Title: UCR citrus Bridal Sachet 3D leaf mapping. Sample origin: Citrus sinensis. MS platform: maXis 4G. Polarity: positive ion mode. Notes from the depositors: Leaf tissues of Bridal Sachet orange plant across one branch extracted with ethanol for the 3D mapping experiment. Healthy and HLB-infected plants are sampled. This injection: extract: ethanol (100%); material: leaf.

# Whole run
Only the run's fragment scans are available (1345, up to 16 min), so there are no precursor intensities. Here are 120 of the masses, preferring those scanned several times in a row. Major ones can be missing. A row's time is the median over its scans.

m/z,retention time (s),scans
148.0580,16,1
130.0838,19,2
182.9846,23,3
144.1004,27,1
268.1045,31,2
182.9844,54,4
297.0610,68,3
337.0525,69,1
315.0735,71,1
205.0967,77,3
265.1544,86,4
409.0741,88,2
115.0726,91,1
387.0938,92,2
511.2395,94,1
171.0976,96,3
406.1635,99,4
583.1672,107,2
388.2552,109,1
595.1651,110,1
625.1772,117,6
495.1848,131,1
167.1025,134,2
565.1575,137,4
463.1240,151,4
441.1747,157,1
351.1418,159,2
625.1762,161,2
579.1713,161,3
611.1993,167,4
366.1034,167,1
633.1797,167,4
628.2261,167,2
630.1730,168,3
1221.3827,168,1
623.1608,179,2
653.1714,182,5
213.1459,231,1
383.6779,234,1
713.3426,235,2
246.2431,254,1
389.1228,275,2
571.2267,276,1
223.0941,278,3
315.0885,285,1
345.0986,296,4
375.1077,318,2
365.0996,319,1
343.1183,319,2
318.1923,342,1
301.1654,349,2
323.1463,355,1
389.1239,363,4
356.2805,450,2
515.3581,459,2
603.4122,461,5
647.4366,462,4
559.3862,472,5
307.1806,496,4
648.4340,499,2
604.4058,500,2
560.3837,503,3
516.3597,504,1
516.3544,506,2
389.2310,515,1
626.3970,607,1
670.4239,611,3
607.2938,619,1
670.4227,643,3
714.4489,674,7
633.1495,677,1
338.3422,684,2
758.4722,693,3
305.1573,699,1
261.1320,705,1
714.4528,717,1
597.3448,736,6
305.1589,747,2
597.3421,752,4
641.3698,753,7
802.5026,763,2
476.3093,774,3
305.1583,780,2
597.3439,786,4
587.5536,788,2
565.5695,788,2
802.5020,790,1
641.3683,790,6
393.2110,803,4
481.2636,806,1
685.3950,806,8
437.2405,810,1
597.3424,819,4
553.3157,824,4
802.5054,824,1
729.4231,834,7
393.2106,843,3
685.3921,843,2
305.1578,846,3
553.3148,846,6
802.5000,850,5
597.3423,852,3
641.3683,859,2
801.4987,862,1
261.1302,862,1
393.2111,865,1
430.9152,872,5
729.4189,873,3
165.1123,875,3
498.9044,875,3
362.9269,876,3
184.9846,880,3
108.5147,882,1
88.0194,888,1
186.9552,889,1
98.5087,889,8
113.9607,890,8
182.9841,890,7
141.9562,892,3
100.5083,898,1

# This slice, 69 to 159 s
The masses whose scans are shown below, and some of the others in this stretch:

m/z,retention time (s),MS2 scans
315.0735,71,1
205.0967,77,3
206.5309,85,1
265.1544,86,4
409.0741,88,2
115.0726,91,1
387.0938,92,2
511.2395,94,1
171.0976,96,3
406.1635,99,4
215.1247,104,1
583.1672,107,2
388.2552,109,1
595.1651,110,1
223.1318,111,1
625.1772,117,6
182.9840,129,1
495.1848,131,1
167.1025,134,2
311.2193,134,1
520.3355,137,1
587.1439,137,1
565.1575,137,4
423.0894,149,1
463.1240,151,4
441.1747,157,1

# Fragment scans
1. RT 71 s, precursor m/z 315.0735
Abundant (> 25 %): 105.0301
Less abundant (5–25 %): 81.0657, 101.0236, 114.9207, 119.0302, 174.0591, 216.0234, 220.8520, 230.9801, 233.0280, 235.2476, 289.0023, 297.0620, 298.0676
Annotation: Ion formula probably C13H15O9+. This ion alone may not settle the call. Some main peaks are unassigned, so the spectrum may be mixed.

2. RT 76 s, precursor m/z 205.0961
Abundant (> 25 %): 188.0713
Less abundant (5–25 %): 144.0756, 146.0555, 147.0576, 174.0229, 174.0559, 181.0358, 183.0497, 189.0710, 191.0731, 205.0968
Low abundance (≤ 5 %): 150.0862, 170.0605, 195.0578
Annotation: C11H13N2O2+; most likely C11H12N2O2 as [M+H]+. No structure assigned.
Peak formulas, by exact mass: 170.0605: C11H8NO+ loss of H2O + NH3 | 174.0559: C10H8NO2+ loss of CH5N | 188.0713: C11H10NO2+ loss of NH3 | 205.0968: C11H13N2O2+ (precursor)

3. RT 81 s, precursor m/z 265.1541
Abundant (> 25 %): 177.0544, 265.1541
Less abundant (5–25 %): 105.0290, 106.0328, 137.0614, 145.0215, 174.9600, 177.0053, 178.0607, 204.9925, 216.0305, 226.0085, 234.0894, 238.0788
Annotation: Tentatively Feruloylputrescine, COc1cc(C=CC(=O)NCCCCN)ccc1O or a related isomer (C14H20N2O3, [M+H]+).
Candidates for C14H20N2O3 [M+H]+, with the chance of each: 0.43 Feruloylputrescine, COc1cc(C=CC(=O)NCCCCN)ccc1O | 0.13 COc1ccc(C=CC(=O)NCCCCN)cc1O | 0.44 none of these
Peak formulas, by exact mass: 105.0290: C2H5N2O3+ | 177.0544: C10H9O3+ loss of C4H12N2 | 265.1541: C14H21N2O3+ (precursor)

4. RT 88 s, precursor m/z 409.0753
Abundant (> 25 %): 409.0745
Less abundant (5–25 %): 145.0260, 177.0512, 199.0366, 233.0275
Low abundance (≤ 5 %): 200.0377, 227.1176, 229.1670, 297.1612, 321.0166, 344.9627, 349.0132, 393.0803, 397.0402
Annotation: [M+Na]+ of C16H18O11, probably O-Feruloylgalactaric acid, COc1cc(C=CC(=O)OC(C(=O)O)C(O)C(O)C(O)C(=O)O)ccc1O. This scan alone may not settle the call.
Candidates for C16H18O11 [M+Na]+, with the chance of each: 0.80 O-Feruloylgalactaric acid, COc1cc(C=CC(=O)OC(C(=O)O)C(O)C(O)C(O)C(=O)O)ccc1O | 0.20 none of these
Peak formulas, by exact mass: 145.0260: C7H6NaO2+ | 177.0512: C8H10NaO3+ | 349.0132: C13H10NaO10+ loss of C3H8O | 409.0745: C16H18NaO11+ (precursor)

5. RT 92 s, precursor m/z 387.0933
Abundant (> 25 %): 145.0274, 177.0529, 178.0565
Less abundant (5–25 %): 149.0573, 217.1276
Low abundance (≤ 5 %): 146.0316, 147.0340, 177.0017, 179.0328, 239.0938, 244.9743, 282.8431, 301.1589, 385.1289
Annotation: Elutes with scan 4, and the two masses fit one molecule, C16H18O11, as [M+Na]+ there and [M+H]+ here. The ion is then C16H19O11+.
Candidates for C16H18O11 [M+H]+, with the chance of each: 0.26 O-Feruloylgalactaric acid, COc1cc(C=CC(=O)OC(C(=O)O)C(O)C(O)C(O)C(=O)O)ccc1O | 0.74 none of these
Peak formulas, by exact mass: 145.0274: C9H5O2+ | 177.0017: C5H5O7+ | 177.0529: C10H9O3+

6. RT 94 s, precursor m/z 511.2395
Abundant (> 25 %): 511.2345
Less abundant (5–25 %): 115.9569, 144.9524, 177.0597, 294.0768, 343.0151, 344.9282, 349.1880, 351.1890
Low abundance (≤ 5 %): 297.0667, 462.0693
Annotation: Ion formula probably C20H40NaO13+. This ion alone may not settle the call.

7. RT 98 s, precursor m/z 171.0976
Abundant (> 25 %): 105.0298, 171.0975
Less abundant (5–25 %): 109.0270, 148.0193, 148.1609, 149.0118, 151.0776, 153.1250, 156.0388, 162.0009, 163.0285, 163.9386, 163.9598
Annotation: Ion formula probably C7H16NaO3+. This ion alone may not settle the call.

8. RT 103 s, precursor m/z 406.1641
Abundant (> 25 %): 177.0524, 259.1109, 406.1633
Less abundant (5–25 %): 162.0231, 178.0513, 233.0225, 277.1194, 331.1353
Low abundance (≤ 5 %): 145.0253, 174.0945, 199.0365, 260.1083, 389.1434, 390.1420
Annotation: Ion formula probably C24H24NO5+. This scan alone may not settle the call.
Peak formulas, by exact mass: 177.0524: C10H9O3+ | 199.0365: C12H7O3+ | 259.1109: C19H15O+ | 260.1083: C18H14NO+ | 277.1194: C19H17O2+ | 406.1633: C24H24NO5+ (precursor)

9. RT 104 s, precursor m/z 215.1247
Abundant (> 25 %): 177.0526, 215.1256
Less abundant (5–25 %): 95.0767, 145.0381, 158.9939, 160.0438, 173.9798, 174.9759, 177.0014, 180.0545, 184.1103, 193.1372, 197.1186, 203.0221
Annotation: Ion formula probably C9H20NaO4+. This ion alone may not settle the call. Some main peaks are unassigned, so the spectrum may be mixed.

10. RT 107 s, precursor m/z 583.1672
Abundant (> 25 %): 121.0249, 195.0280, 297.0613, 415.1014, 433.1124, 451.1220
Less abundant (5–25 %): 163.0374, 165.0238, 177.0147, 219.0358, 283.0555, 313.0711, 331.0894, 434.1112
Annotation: Ion formula probably C26H31O15+.
Peak formulas, by exact mass: 163.0374: C9H7O3+ | 195.0280: C9H7O5+ | 297.0613: C13H13O8+ | 313.0711: C17H13O6+ | 415.1014: C21H19O9+ | 433.1124: C21H21O10+ | 451.1220: C21H23O11+

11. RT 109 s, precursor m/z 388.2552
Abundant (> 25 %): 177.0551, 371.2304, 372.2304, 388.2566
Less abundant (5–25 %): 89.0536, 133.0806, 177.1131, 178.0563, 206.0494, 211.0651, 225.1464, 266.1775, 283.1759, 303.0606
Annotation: Ion formula C16H38NO9+; adduct and structure open. This scan alone may not settle the call.

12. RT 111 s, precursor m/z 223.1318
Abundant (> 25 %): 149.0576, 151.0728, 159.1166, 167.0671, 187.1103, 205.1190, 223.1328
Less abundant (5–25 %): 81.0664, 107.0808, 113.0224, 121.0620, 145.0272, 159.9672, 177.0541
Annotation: Ion formula C13H19O3+; adduct and structure open. This scan alone may not settle the call. Some main peaks are unassigned, so the spectrum may be mixed.

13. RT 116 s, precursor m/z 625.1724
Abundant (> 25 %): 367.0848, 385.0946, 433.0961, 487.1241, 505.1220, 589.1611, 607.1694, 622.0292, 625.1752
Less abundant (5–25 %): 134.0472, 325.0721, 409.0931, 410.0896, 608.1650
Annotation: Ion formula probably C28H33O16+.
Peak formulas, by exact mass: 325.0721: C18H13O6+ | 367.0848: C13H19O12+ | 385.0946: C13H21O13+ | 409.0931: C15H21O13+ | 433.0961: C17H21O13+ | 607.1694: C28H31O15+ loss of H2O | 625.1752: C28H33O16+ (precursor)

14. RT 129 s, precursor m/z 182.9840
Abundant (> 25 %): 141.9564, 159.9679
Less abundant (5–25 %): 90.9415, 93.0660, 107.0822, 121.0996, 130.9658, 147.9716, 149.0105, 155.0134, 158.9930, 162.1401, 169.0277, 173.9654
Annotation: Reads as inorganic or metal-containing ion. This scan alone may not settle the call.

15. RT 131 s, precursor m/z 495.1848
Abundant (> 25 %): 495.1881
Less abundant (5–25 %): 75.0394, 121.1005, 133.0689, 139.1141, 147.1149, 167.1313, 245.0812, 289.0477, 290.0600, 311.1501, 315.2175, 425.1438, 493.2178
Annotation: Ion formula probably C24H31O11+. This scan alone may not settle the call.

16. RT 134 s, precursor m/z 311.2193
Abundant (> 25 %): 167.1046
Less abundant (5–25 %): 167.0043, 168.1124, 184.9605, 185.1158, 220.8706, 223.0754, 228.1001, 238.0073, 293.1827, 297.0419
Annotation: Ion formula probably C16H32NaO4+. This scan alone may not settle the call.

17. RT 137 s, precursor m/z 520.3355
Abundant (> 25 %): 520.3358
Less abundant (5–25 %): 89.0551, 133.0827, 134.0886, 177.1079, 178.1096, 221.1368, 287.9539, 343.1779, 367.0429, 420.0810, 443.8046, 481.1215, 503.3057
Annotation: Ion formula probably C22H50NO12+. This scan alone may not settle the call.

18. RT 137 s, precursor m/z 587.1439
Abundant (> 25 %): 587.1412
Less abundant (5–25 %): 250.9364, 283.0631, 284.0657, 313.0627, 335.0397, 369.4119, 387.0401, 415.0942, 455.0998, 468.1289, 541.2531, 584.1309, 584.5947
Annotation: Neutral losses: C5H8O4 to 455.0998.

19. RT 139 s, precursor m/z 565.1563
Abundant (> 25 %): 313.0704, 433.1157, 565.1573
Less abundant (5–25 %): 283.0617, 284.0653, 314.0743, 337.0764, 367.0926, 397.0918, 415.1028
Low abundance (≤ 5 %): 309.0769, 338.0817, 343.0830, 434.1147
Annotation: C26H29O14+; most likely C26H28O14 as [M+H]+. No structure assigned.
Candidates for C26H28O14 [M+H]+, with the chance of each: 0.10 Isovitexin 2''-O-arabinoside, O=c1cc(-c2ccc(O)cc2)oc2cc(O)c(C3OC(CO)C(O)C(O)C3OC3OCC(O)C(O)C3O)c(O)c12 | 0.06 O=c1cc(-c2ccc(O)cc2)oc2c(C3OC(CO)C(O)C(O)C3OC3OCC(O)C(O)C3O)c(O)cc(O)c12 | 0.04 O=c1cc(-c2ccc(O)cc2)oc2c(C3OC(CO)C(O)C(O)C3OC3OC(CO)C(O)C3O)c(O)cc(O)c12 | 0.80 none of these
Peak formulas, by exact mass: 283.0617: C16H11O5+ | 309.0769: C18H13O5+ | 313.0704: C17H13O6+ | 337.0764: C12H17O11+ | 367.0926: C24H15O4+ | 397.0918: C21H17O8+ | 565.1573: C26H29O14+ (precursor)

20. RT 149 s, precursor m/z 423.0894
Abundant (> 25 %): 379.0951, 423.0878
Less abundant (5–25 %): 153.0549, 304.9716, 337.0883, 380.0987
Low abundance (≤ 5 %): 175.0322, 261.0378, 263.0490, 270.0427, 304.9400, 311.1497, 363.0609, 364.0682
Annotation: Ion formula probably C17H20NaO11+. This scan alone may not settle the call.

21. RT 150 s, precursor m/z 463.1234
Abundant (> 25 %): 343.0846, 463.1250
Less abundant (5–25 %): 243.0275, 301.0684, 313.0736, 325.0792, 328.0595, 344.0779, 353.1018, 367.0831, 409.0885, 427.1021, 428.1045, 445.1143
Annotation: Ion formula C22H23O11+; adduct and structure open. Possibly formed in the source.
Peak formulas, by exact mass: 243.0275: C13H7O5+ | 301.0684: C16H13O6+ | 313.0736: C10H17O11+ | 353.1018: C20H17O6+ | 367.0831: C20H15O7+ | 409.0885: C22H17O8+ loss of 3 H2O | 427.1021: C22H19O9+ loss of 2 H2O | 445.1143: C22H21O10+ loss of H2O | 463.1250: C22H23O11+ (precursor)

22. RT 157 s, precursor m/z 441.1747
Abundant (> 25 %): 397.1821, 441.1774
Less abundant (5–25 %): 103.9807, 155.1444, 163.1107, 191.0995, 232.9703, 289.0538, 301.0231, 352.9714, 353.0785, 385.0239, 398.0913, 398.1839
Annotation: Neutral losses: CO2 to 397.1821.

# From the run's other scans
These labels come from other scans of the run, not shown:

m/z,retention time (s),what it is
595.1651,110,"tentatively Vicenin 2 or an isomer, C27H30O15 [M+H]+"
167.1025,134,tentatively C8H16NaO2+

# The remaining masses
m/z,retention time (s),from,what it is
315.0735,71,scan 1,tentatively C13H15O9+ (the spectrum may be mixed)
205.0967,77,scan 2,probably C11H12N2O2 [M+H]+
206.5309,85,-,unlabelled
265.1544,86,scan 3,"tentatively Feruloylputrescine or an isomer, C14H20N2O3 [M+H]+"
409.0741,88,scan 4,"likely O-Feruloylgalactaric acid, C16H18O11 [M+Na]+"
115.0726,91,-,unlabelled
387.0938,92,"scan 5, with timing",probably [M+H]+ of the molecule that gives 409.0741 (likely O-Feruloylgalactaric acid)
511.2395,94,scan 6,tentatively C20H40NaO13+
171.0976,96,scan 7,tentatively C7H16NaO3+
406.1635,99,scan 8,tentatively C24H24NO5+
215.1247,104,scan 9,tentatively C9H20NaO4+ (the spectrum may be mixed)
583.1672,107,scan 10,tentatively C26H31O15+
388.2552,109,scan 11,probably C16H38NO9+
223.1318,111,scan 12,probably C13H19O3+ (the spectrum may be mixed)
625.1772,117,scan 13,tentatively C28H33O16+
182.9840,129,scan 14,probably an inorganic or metal-containing ion
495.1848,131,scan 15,tentatively C24H31O11+
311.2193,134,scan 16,tentatively C16H32NaO4+
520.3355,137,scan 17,tentatively C22H50NO12+
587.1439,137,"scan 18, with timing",probably [M+Na]+ of the molecule that gives 565.1575 (C26H28O14)
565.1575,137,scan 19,probably C26H28O14 [M+H]+
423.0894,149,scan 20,tentatively C17H20NaO11+
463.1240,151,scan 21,C22H23O11+
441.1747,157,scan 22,unlabelled

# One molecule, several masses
- At 88 s, 2 masses probably come from one molecule, likely O-Feruloylgalactaric acid (C16H18O11): 409.0741 [M+Na]+ and 387.0938 [M+H]+.
- At 137 s, 2 masses probably come from one molecule, C26H28O14: 565.1575 [M+H]+ and 587.1439 [M+Na]+.